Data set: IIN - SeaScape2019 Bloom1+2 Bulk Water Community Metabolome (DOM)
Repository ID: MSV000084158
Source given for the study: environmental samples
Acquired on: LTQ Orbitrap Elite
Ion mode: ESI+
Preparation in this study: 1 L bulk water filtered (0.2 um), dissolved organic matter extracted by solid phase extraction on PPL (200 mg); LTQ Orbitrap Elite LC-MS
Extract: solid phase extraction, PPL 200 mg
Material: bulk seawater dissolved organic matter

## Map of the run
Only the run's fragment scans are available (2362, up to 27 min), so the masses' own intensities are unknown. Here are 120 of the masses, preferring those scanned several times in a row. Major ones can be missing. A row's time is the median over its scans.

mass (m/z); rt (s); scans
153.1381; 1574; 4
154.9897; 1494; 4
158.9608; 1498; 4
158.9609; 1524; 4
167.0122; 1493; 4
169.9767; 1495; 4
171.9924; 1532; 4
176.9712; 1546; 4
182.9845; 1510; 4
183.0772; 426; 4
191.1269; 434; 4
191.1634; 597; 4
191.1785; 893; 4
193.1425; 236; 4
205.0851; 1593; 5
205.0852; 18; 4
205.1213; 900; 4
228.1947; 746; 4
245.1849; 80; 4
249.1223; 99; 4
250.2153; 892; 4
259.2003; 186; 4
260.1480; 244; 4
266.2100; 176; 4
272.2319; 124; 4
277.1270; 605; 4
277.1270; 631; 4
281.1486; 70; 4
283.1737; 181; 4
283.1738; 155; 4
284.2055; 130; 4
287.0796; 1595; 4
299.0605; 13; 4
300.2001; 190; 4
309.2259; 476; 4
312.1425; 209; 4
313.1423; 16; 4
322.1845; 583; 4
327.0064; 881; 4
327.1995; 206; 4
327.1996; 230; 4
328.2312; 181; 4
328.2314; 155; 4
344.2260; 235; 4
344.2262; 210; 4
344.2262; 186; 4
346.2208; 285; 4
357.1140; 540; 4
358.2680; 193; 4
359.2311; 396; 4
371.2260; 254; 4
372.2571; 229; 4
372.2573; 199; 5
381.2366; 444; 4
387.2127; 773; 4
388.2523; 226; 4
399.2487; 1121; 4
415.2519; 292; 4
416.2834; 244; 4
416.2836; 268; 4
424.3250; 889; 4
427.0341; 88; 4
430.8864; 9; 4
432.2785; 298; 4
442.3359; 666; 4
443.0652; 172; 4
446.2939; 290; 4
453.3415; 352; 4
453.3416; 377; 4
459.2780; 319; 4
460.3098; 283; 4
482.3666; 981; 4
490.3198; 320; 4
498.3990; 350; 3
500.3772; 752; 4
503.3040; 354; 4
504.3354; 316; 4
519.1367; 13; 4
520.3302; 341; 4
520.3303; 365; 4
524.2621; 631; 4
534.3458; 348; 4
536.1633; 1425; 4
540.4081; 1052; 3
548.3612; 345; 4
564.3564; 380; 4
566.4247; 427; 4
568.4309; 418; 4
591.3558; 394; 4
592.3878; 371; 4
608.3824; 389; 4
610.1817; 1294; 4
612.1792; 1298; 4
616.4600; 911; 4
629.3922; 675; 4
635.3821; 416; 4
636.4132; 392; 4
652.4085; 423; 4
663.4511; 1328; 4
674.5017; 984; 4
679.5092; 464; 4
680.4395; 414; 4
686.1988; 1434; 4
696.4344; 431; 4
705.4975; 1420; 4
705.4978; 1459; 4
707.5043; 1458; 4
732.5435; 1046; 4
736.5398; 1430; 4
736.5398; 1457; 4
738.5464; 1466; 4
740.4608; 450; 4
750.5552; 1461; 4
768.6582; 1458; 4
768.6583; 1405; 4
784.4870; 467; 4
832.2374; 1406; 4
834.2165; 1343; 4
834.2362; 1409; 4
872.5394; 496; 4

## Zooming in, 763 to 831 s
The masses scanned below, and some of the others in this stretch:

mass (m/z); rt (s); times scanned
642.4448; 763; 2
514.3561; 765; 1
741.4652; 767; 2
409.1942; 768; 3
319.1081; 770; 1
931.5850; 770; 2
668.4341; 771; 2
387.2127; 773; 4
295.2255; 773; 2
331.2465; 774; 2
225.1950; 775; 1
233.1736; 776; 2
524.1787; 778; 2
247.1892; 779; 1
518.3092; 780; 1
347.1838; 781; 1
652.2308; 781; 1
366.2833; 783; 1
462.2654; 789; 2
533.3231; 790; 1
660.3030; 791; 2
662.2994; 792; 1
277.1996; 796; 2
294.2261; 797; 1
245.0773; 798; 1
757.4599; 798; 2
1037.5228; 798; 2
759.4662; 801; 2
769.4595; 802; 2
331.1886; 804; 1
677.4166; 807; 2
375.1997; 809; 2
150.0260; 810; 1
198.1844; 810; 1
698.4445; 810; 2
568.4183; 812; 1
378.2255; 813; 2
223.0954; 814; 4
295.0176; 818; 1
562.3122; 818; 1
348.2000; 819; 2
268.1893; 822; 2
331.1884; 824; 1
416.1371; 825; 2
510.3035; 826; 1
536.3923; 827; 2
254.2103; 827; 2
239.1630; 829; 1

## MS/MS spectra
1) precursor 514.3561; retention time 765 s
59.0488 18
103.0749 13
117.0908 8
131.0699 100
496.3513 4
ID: Likely formula C24H48O10 ([M+NH4]+, ion C24H52NO10+). Confidence 0.97.
Chance of each structure for C24H48O10 [M+NH4]+:
- CC(O)COC(C)COC(C)COC(C)COC(C)COC(C)COC(C)COC(C)C(=O)O (in silico) 0.16
- CC(O)COC(C)COC(C)COC(C)C(=O)OC(C)COC(C)COC(C)COC(C)CO 0.08
- CC(O)COC(C)COC(C)COC(C)COC(C)COC(C)COC(C)COCCC(=O)O 0.04
- none of these 0.72
Peaks:
- 59.0488 C3H7O+
- 103.0749 C5H11O2+
- 117.0908 C6H13O2+
- 131.0699 C6H11O3+

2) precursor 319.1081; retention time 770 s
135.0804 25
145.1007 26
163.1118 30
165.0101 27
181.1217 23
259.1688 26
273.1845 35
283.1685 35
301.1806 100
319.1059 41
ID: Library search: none. Formula: undetermined. Fragments with one fitting formula: 163.1118 C11H15O+, 145.1007 C11H13+, 135.0804 C9H11O+.

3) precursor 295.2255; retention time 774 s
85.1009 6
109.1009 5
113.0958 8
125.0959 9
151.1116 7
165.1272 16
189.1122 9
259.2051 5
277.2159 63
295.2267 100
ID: The ion is C18H31O3+. Confidence 1.00.
Peaks:
- 85.1009 C6H13+
- 109.1009 C8H13+
- 113.0958 C7H13O+
- 125.0959 C8H13O+
- 151.1116 C10H15O+
- 165.1272 C11H17O+
- 259.2051 C18H27O+ loss of 2 H2O
- 277.2159 C18H29O2+ loss of H2O
- 295.2267 C18H31O3+ precursor

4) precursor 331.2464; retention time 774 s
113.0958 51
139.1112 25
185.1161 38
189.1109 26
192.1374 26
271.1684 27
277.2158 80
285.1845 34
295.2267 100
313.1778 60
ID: Ion formula probably C18H35O5+. Confidence 0.87.
Peaks:
- 113.0958 C7H13O+
- 139.1112 C9H15O+
- 185.1161 C10H17O3+
- 189.1109 C9H17O4+
- 277.2158 C18H29O2+ loss of 3 H2O
- 295.2267 C18H31O3+ loss of 2 H2O

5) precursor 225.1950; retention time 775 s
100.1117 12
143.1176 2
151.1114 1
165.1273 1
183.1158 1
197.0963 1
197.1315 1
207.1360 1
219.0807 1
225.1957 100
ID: Likely Dicyclohexylurea, O=C(NC1CCCCC1)NC1CCCCC1 (C13H24N2O, [M+H]+). Confidence 0.84. Class: Organic carbonic acids and derivatives.
Chance of each structure for C13H24N2O [M+H]+:
- Dicyclohexylurea, O=C(NC1CCCCC1)NC1CCCCC1 0.84
- none of these 0.16
Peaks:
- 100.1117 C6H14N+ from *NC1CCCCC1
- 143.1176 C7H15N2O+ from *NC(=O)NC1CCCCC1
- 151.1114 C10H15O+ loss of C3H10N2
- 165.1273 C11H17O+ loss of C2H8N2
- 225.1957 C13H25N2O+ precursor

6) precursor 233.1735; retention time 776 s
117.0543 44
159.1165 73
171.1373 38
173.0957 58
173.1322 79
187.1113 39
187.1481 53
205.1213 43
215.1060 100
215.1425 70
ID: The ion is C12H25O4+. A better scan would help confirm this.

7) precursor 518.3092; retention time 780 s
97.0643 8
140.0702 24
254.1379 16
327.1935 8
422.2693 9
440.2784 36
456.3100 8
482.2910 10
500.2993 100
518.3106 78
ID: The ion is C29H44NO7+. Confidence 0.98.
Peaks:
- 97.0643 C6H9O+
- 140.0702 C7H10NO2+
- 254.1379 C13H20NO4+
- 422.2693 C27H36NO3+
- 440.2784 C27H38NO4+ loss of C2H6O3
- 456.3100 C28H42NO4+ loss of CH2O3
- 500.2993 C29H42NO6+ loss of H2O
- 518.3106 C29H44NO7+ precursor

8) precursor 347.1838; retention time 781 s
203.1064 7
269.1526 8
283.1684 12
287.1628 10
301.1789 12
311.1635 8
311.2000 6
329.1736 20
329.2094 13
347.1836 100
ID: The ion is C20H27O5+. Confidence 0.99.
Peaks:
- 203.1064 C13H15O2+
- 269.1526 C18H21O2+ loss of C2H6O3
- 283.1684 C19H23O2+ loss of CH2O2 + H2O
- 287.1628 C18H23O3+ loss of C2H4O2
- 301.1789 C19H25O3+ loss of CH2O2
- 311.1635 C20H23O3+ loss of 2 H2O
- 329.1736 C20H25O4+ loss of H2O
- 347.1836 C20H27O5+ precursor

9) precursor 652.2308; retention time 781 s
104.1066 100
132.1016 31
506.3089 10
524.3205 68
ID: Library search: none. Formula: undetermined. Fragments with one fitting formula: 132.1016 C6H14NO2+, 104.1066 C5H14NO+.

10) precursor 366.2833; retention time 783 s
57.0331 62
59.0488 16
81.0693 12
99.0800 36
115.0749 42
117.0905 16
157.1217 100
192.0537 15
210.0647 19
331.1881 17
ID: Likely formula C18H36O6 ([M+NH4]+, ion C18H40NO6+). Confidence 0.97.
Chance of each structure for C18H36O6 [M+NH4]+:
- C=CCOCC(C)OCC(C)OCC(C)OCC(C)OCC(C)O 0.10
- C=CCOC(C)COC(C)COC(C)COC(C)COC(C)CO 0.07
- none of these 0.83
Peaks:
- 57.0331 C3H5O+
- 59.0488 C3H7O+
- 81.0693 C6H9+
- 99.0800 C6H11O+
- 115.0749 C6H11O2+
- 117.0905 C6H13O2+
- 157.1217 C9H17O2+

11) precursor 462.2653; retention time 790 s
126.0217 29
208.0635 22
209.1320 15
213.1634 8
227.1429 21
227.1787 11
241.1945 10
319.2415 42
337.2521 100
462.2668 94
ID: Ion formula probably C26H40NO4S+. Confidence 0.64.
Peaks:
- 126.0217 C2H8NO3S+
- 208.0635 C7H14NO4S+
- 209.1320 C16H17+
- 213.1634 C16H21+
- 227.1429 C16H19O+
- 227.1787 C17H23+
- 241.1945 C18H25+
- 319.2415 C24H31+
- 337.2521 C24H33O+
- 462.2668 C26H40NO4S+ precursor

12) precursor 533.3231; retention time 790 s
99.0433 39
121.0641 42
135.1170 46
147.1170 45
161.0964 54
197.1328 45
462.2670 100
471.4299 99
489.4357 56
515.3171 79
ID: Ion formula probably C26H49N2O7S+. Confidence 0.58.
Chance of each structure for C26H45NO7S [M+NH4]+:
- CC(CCC(=O)NCCS(=O)(=O)O)C1CCC2C3CC(O)C4CC(O)CCC4(C)C3CC(O)C12C 0.14
- CC(CCC(=O)O)C1CCC2C3C(O)CC4CC(OS(=O)(=O)CCN)CCC4(C)C3CC(O)C12C 0.03
- Taurocholic acid, CC(CCC(=O)NCCS(=O)(=O)O)C1CCC2C3C(O)CC4CC(O)CCC4(C)C3CC(O)C12C 0.03
- none of these 0.80
Peaks:
- 99.0433 C5H7O2+
- 121.0641 C8H9O+
- 135.1170 C10H15+
- 147.1170 C11H15+
- 161.0964 C11H13O+
- 197.1328 C15H17+
- 462.2670 C26H40NO4S+

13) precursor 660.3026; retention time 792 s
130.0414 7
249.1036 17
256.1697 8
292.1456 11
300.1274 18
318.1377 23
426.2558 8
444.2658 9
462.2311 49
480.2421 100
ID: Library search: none. Tentative formulas, best first: C31H52NO10P2+, score 0.18. Precursor loses C6H12O6 to 480.2421.

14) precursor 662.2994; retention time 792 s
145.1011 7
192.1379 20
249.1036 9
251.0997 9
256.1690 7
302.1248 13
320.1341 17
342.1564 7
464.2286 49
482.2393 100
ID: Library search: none. Formula: undetermined. Precursor loses C6H12O6 to 482.2393. Fragments with one fitting formula: 145.1011 C11H13+.

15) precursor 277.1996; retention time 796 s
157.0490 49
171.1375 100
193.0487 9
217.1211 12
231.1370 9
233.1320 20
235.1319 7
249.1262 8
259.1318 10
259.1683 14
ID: Likely formula C14H28O5 ([M+H]+, ion C14H29O5+). Confidence 0.85. Class: Fatty Acyls.
Chance of each structure for C14H28O5 [M+H]+:
- 2-[2-(2-hydroxyethoxy)ethoxy]ethyl octanoate, CCCCCCCC(=O)OCCOCCOCCO 0.33
- 2-[2-(2-hydroxyethoxy)ethoxy]ethyl 2-ethylhexanoate, CCCCC(CC)C(=O)OCCOCCOCCO 0.11
- none of these 0.56
Peaks:
- 171.1375 C10H19O2+

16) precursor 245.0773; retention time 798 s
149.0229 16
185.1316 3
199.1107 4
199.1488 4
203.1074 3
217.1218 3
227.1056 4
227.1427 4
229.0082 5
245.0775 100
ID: [M+Na]+ of C12H14O4; a weak lead is Diethyl phthalate, CCOC(=O)c1ccccc1C(=O)OCC or something close to it.

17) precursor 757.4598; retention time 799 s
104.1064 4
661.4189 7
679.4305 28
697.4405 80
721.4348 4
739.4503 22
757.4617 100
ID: Likely formula C42H64N2O10 ([M+H]+, ion C42H65N2O10+). Confidence 0.73.
Chance of each structure for C42H64N2O10 [M+H]+:
- CNCCNCC1(O)C2OC(=O)C=C2C2C(CC3(O)C2(C)CCC2C3(O)CC3CC(C(C)C4CCCC4)CCC4C(O)CCC2(C=O)C34OC(C)=O)C1O (in silico) 0.05
- CNCCNCC1(O)C2OC(=O)C=C2C2C(CC3(OC(C)=O)C2(C)CCC2C3(O)CC3CC(C(C)C4CCCC4)CCC4C(O)CCC2(C=O)C34O)C1O (in silico) 0.03
- CNCCNCC1(O)C2OC(=O)C=C2C2C(CC3(O)C2(C)CCC2C3(O)CC3CC(C(C)C4CCCC4)CCC4C(OC(C)=O)CCC2(C=O)C34O)C1O (in silico) 0.03
- none of these 0.89
Peaks:
- 104.1064 C5H14NO+
- 661.4189 C40H57N2O6+
- 679.4305 C40H59N2O7+ loss of C2H6O3
- 697.4405 C40H61N2O8+ loss of C2H4O2
- 739.4503 C42H63N2O9+ loss of H2O
- 757.4617 C42H65N2O10+ precursor

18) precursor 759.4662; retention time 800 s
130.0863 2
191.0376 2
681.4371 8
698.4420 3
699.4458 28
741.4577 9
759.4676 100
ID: Ion formula probably C42H65N2O10+. The selected precursor is its M+2 isotope peak. Confidence 0.81.

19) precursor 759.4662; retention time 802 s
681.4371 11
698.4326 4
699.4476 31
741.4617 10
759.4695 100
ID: Ion formula probably C42H65N2O10+. The selected precursor is its M+2 isotope peak.

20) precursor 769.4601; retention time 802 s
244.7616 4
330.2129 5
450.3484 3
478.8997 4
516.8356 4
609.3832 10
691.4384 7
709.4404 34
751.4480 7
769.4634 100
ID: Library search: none. Formula: undetermined. Precursor loses C2H4O2 to 709.4404.

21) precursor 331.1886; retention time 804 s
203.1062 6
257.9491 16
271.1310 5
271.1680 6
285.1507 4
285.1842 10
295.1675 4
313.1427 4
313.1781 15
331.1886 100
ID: The ion is C20H27O4+. Confidence 1.00.
Peaks:
- 203.1062 C13H15O2+
- 271.1680 C18H23O2+ loss of C2H4O2
- 285.1842 C19H25O2+ loss of CH2O2
- 331.1886 C20H27O4+ precursor

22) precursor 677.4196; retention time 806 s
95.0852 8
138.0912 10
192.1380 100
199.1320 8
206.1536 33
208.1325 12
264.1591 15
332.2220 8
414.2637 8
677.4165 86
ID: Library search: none. Formula: undetermined. Fragments with one fitting formula: 138.0912 C8H12NO+, 95.0852 C7H11+.

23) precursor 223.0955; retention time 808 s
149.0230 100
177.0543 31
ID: [M+H]+ of C12H14O4; a weak lead is Diethyl phthalate, CCOC(=O)c1ccccc1C(=O)OCC or something close to it. Confidence 0.58.
Chance of each structure for C12H14O4 [M+H]+:
- Diethyl phthalate, CCOC(=O)c1ccccc1C(=O)OCC 0.30
- none of these 0.70
Peaks:
- 149.0230 C8H5O3+ loss of C4H10O
- 177.0543 C10H9O3+ loss of C2H6O

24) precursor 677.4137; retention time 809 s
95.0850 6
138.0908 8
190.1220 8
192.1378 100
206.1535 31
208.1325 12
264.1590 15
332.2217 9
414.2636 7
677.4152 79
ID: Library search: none. Tentative formulas, best first: C40H57N2O7+, score 0.11. Fragments with one fitting formula: 138.0908 C8H12NO+, 95.0850 C7H11+.

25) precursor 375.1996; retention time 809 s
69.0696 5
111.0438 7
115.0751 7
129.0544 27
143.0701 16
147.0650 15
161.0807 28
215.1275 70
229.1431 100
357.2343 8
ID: Likely formula C18H30O8 ([M+H]+, ion C18H31O8+). Confidence 0.97. Class: Carboxylic acids and derivatives.
Peaks:
- 69.0696 C5H9+
- 111.0438 C6H7O2+
- 115.0751 C6H11O2+
- 129.0544 C6H9O3+
- 143.0701 C7H11O3+
- 147.0650 C6H11O4+
- 161.0807 C7H13O4+
- 215.1275 C11H19O4+
- 229.1431 C12H21O4+

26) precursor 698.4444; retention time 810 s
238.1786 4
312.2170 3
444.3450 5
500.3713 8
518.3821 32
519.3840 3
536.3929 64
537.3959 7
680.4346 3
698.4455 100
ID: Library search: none. Formula: undetermined. Precursor loses C6H10O5 to 536.3929, C6H12O6 to 518.3821.

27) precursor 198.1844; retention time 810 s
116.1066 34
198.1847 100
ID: Likely formula C12H23NO ([M+H]+, ion C12H24NO+). Confidence 0.94.
Peaks:
- 116.1066 C6H14NO+ loss of C6H10
- 198.1847 C12H24NO+ precursor

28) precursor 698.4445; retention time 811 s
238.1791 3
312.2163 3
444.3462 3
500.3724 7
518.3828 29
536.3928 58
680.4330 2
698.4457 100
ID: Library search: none. Formula: undetermined. Precursor loses C6H10O5 to 536.3928, C6H12O6 to 518.3828.

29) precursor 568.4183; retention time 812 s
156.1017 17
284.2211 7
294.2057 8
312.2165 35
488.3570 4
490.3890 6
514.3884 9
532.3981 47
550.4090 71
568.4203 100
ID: Ion formula probably C32H58NO7+. Confidence 0.75.
Peaks:
- 156.1017 C8H14NO2+
- 284.2211 C16H30NO3+
- 294.2057 C17H28NO3+
- 312.2165 C17H30NO4+
- 488.3570 C26H50NO7+ loss of C6H8
- 490.3890 C30H52NO4+ loss of C2H6O3
- 514.3884 C32H52NO4+ loss of 3 H2O
- 532.3981 C32H54NO5+ loss of 2 H2O
- 550.4090 C32H56NO6+ loss of H2O
- 568.4203 C32H58NO7+ precursor

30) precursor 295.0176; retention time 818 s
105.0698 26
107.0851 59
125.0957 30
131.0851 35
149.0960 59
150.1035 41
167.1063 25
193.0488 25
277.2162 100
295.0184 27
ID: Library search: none. Formula: undetermined.

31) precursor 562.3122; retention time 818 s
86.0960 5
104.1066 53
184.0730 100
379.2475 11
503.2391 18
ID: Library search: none. Tentative formulas, best first: C27H49NO9P+, score 0.80. Top candidate: [M+H]+ of C27H48NO9P. Assuming C27H49NO9P+: fragments: 503.2391 C24H40O9P+, 379.2475 C22H35O5+, 184.0730 C5H15NO4P+, 104.1066 C5H14NO+, 86.0960 C5H12N+. Precursor loses C3H9N to 503.2391.

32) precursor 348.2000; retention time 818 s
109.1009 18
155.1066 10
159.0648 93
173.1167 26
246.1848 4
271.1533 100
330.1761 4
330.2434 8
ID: Ion formula probably C16H30NO7+.
Peaks:
- 109.1009 C8H13+
- 155.1066 C9H15O2+
- 159.0648 C7H11O4+
- 173.1167 C9H17O3+
- 271.1533 C14H23O5+ loss of C2H7NO2

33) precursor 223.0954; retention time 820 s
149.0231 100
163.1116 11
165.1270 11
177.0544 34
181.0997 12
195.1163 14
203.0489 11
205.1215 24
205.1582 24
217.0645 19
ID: Likely formula C12H14O4 ([M+H]+, ion C12H15O4+). Confidence 0.84.
Chance of each structure for C12H14O4 [M+H]+:
- Diethyl phthalate, CCOC(=O)c1ccccc1C(=O)OCC 0.34
- Monobutyl phthalate, CCCCOC(=O)c1ccccc1C(=O)O 0.04
- none of these 0.62
Peaks:
- 149.0231 C8H5O3+ loss of C4H10O
- 177.0544 C10H9O3+ loss of C2H6O

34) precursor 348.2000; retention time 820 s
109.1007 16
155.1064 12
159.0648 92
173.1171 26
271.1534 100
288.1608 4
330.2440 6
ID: Ion formula probably C16H30NO7+.
Peaks:
- 109.1007 C8H13+
- 155.1064 C9H15O2+
- 159.0648 C7H11O4+
- 173.1171 C9H17O3+
- 271.1534 C14H23O5+ loss of C2H7NO2

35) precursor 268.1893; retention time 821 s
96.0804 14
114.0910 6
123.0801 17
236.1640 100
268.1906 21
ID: The ion is C15H26NO3+. Confidence 1.00.
Peaks:
- 96.0804 C6H10N+
- 114.0910 C6H12NO+
- 123.0801 C8H11O+
- 236.1640 C14H22NO2+ loss of CH4O
- 268.1906 C15H26NO3+ precursor

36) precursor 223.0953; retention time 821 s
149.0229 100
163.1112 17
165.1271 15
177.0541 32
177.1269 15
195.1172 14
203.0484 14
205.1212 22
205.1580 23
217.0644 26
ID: Likely formula C12H14O4 ([M+H]+, ion C12H15O4+). Confidence 0.77.
Chance of each structure for C12H14O4 [M+H]+:
- Diethyl phthalate, CCOC(=O)c1ccccc1C(=O)OCC 0.34
- Monobutyl phthalate, CCCCOC(=O)c1ccccc1C(=O)O 0.04
- 2,2-diethoxy-1-benzofuran-3-one, CCOC1(OCC)Oc2ccccc2C1=O 0.03
- none of these 0.59
Peaks:
- 149.0229 C8H5O3+ loss of C4H10O
- 177.0541 C10H9O3+ loss of C2H6O

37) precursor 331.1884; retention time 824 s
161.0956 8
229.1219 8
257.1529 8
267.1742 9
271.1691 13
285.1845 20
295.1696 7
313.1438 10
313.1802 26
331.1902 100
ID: The ion is C20H27O4+. Confidence 1.00.
Peaks:
- 161.0956 C11H13O+
- 229.1219 C15H17O2+
- 257.1529 C17H21O2+ loss of C3H6O2
- 267.1742 C19H23O+ loss of CH2O2 + H2O
- 271.1691 C18H23O2+ loss of C2H4O2
- 285.1845 C19H25O2+ loss of CH2O2
- 295.1696 C20H23O2+ loss of 2 H2O
- 331.1902 C20H27O4+ precursor

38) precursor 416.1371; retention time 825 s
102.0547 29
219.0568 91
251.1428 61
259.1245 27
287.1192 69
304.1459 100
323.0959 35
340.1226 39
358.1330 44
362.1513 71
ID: Ion formula probably C20H28Cl2NO4+. Confidence 0.61.
Peaks:
- 102.0547 C4H8NO2+
- 219.0568 C13H12ClO+
- 251.1428 C18H19O+
- 259.1245 C17H20Cl+
- 287.1192 C18H20ClO+
- 304.1459 C18H23ClNO+
- 323.0959 C18H21Cl2O+ loss of C2H7NO3
- 340.1226 C18H24Cl2NO+ loss of C2H4O3
- 358.1330 C18H26Cl2NO2+ loss of C2H2O2
- 362.1513 C20H25ClNO3+

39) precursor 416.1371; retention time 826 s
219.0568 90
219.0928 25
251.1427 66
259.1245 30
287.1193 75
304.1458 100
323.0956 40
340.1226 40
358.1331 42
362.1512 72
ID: Ion formula probably C20H28Cl2NO4+. Confidence 0.61.
Peaks:
- 219.0568 C13H12ClO+
- 219.0928 C14H16Cl+
- 251.1427 C18H19O+
- 259.1245 C17H20Cl+
- 287.1193 C18H20ClO+
- 304.1458 C18H23ClNO+
- 323.0956 C18H21Cl2O+ loss of C2H7NO3
- 340.1226 C18H24Cl2NO+ loss of C2H4O3
- 358.1331 C18H26Cl2NO2+ loss of C2H2O2
- 362.1512 C20H25ClNO3+

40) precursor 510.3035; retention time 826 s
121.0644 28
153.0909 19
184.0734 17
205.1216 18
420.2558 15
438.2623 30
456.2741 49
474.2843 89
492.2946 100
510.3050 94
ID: The ion is C27H44NO8+. Confidence 1.00.
Peaks:
- 121.0644 C8H9O+
- 153.0909 C9H13O2+
- 205.1216 C13H17O2+
- 438.2623 C27H36NO4+
- 456.2741 C27H38NO5+ loss of 3 H2O
- 474.2843 C27H40NO6+ loss of 2 H2O
- 492.2946 C27H42NO7+ loss of H2O
- 510.3050 C27H44NO8+ precursor

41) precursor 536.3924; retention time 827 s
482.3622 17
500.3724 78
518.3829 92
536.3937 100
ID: The ion is C31H54NO6+. Confidence 0.99.
Peaks:
- 482.3622 C31H48NO3+ loss of 3 H2O
- 500.3724 C31H50NO4+ loss of 2 H2O
- 518.3829 C31H52NO5+ loss of H2O
- 536.3937 C31H54NO6+ precursor

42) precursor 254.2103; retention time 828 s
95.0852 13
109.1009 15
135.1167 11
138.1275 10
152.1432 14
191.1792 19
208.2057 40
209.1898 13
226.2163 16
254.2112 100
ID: The ion is C15H28NO2+. Confidence 0.99.
Peaks:
- 95.0852 C7H11+
- 109.1009 C8H13+
- 135.1167 C10H15+
- 138.1275 C9H16N+
- 152.1432 C10H18N+
- 191.1792 C14H23+ loss of CH5NO2
- 208.2057 C14H26N+ loss of CH2O2
- 209.1898 C14H25O+ loss of CH3NO
- 226.2163 C14H28NO+ loss of CO
- 254.2112 C15H28NO2+ precursor

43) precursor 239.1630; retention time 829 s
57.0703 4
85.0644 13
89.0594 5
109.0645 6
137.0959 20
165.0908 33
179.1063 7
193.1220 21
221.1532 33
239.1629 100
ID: Likely formula C14H22O3 ([M+H]+, ion C14H23O3+). Confidence 0.94.
Peaks:
- 57.0703 C4H9+
- 85.0644 C5H9O+
- 109.0645 C7H9O+
- 137.0959 C9H13O+
- 165.0908 C10H13O2+ loss of C4H10O
- 179.1063 C11H15O2+ loss of C3H8O
- 193.1220 C12H17O2+ loss of C2H6O
- 221.1532 C14H21O2+ loss of H2O
- 239.1629 C14H23O3+ precursor

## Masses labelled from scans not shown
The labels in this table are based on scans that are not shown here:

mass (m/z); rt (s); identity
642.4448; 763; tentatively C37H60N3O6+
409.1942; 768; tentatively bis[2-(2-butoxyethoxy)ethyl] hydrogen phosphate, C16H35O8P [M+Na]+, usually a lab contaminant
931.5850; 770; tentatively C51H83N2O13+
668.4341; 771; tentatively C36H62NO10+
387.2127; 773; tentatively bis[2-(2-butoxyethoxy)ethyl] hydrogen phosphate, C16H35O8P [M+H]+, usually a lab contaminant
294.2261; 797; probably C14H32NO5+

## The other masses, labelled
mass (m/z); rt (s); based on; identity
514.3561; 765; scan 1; probably C24H48O10 [M+NH4]+
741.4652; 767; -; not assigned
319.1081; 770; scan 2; not assigned
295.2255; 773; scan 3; C18H31O3+
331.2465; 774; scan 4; tentatively C18H35O5+
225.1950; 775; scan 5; likely Dicyclohexylurea, C13H24N2O [M+H]+, usually a lab contaminant
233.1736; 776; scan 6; probably C12H25O4+
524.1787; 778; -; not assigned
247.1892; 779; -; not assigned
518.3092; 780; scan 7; C29H44NO7+
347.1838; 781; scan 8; C20H27O5+
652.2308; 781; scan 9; not assigned
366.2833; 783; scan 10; probably C18H36O6 [M+NH4]+
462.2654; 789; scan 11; tentatively C26H40NO4S+
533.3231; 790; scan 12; tentatively C26H49N2O7S+
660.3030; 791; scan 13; not assigned
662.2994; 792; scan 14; not assigned
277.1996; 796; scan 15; probably C14H28O5 [M+H]+
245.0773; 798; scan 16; tentatively Diethyl phthalate or an isomer, C12H14O4 [M+Na]+, usually a lab contaminant
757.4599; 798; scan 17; probably C42H64N2O10 [M+H]+
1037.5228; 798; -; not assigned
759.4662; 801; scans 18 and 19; perhaps an isotope peak of C42H65N2O10+
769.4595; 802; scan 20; not assigned
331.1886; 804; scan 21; C20H27O4+
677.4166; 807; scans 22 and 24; not assigned
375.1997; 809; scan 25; probably C18H30O8 [M+H]+
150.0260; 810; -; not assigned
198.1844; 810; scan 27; probably C12H23NO [M+H]+
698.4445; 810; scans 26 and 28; not assigned
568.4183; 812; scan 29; tentatively C32H58NO7+
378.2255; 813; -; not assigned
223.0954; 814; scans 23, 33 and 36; tentatively Diethyl phthalate or an isomer, C12H14O4 [M+H]+, usually a lab contaminant
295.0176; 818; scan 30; not assigned
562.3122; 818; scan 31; not assigned
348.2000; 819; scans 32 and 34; tentatively C16H30NO7+
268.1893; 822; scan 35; C15H26NO3+
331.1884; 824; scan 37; C20H27O4+
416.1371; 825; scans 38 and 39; tentatively C20H28Cl2NO4+
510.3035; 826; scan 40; C27H44NO8+
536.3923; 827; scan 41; C31H54NO6+
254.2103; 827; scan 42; C15H28NO2+
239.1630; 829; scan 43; probably C14H22O3 [M+H]+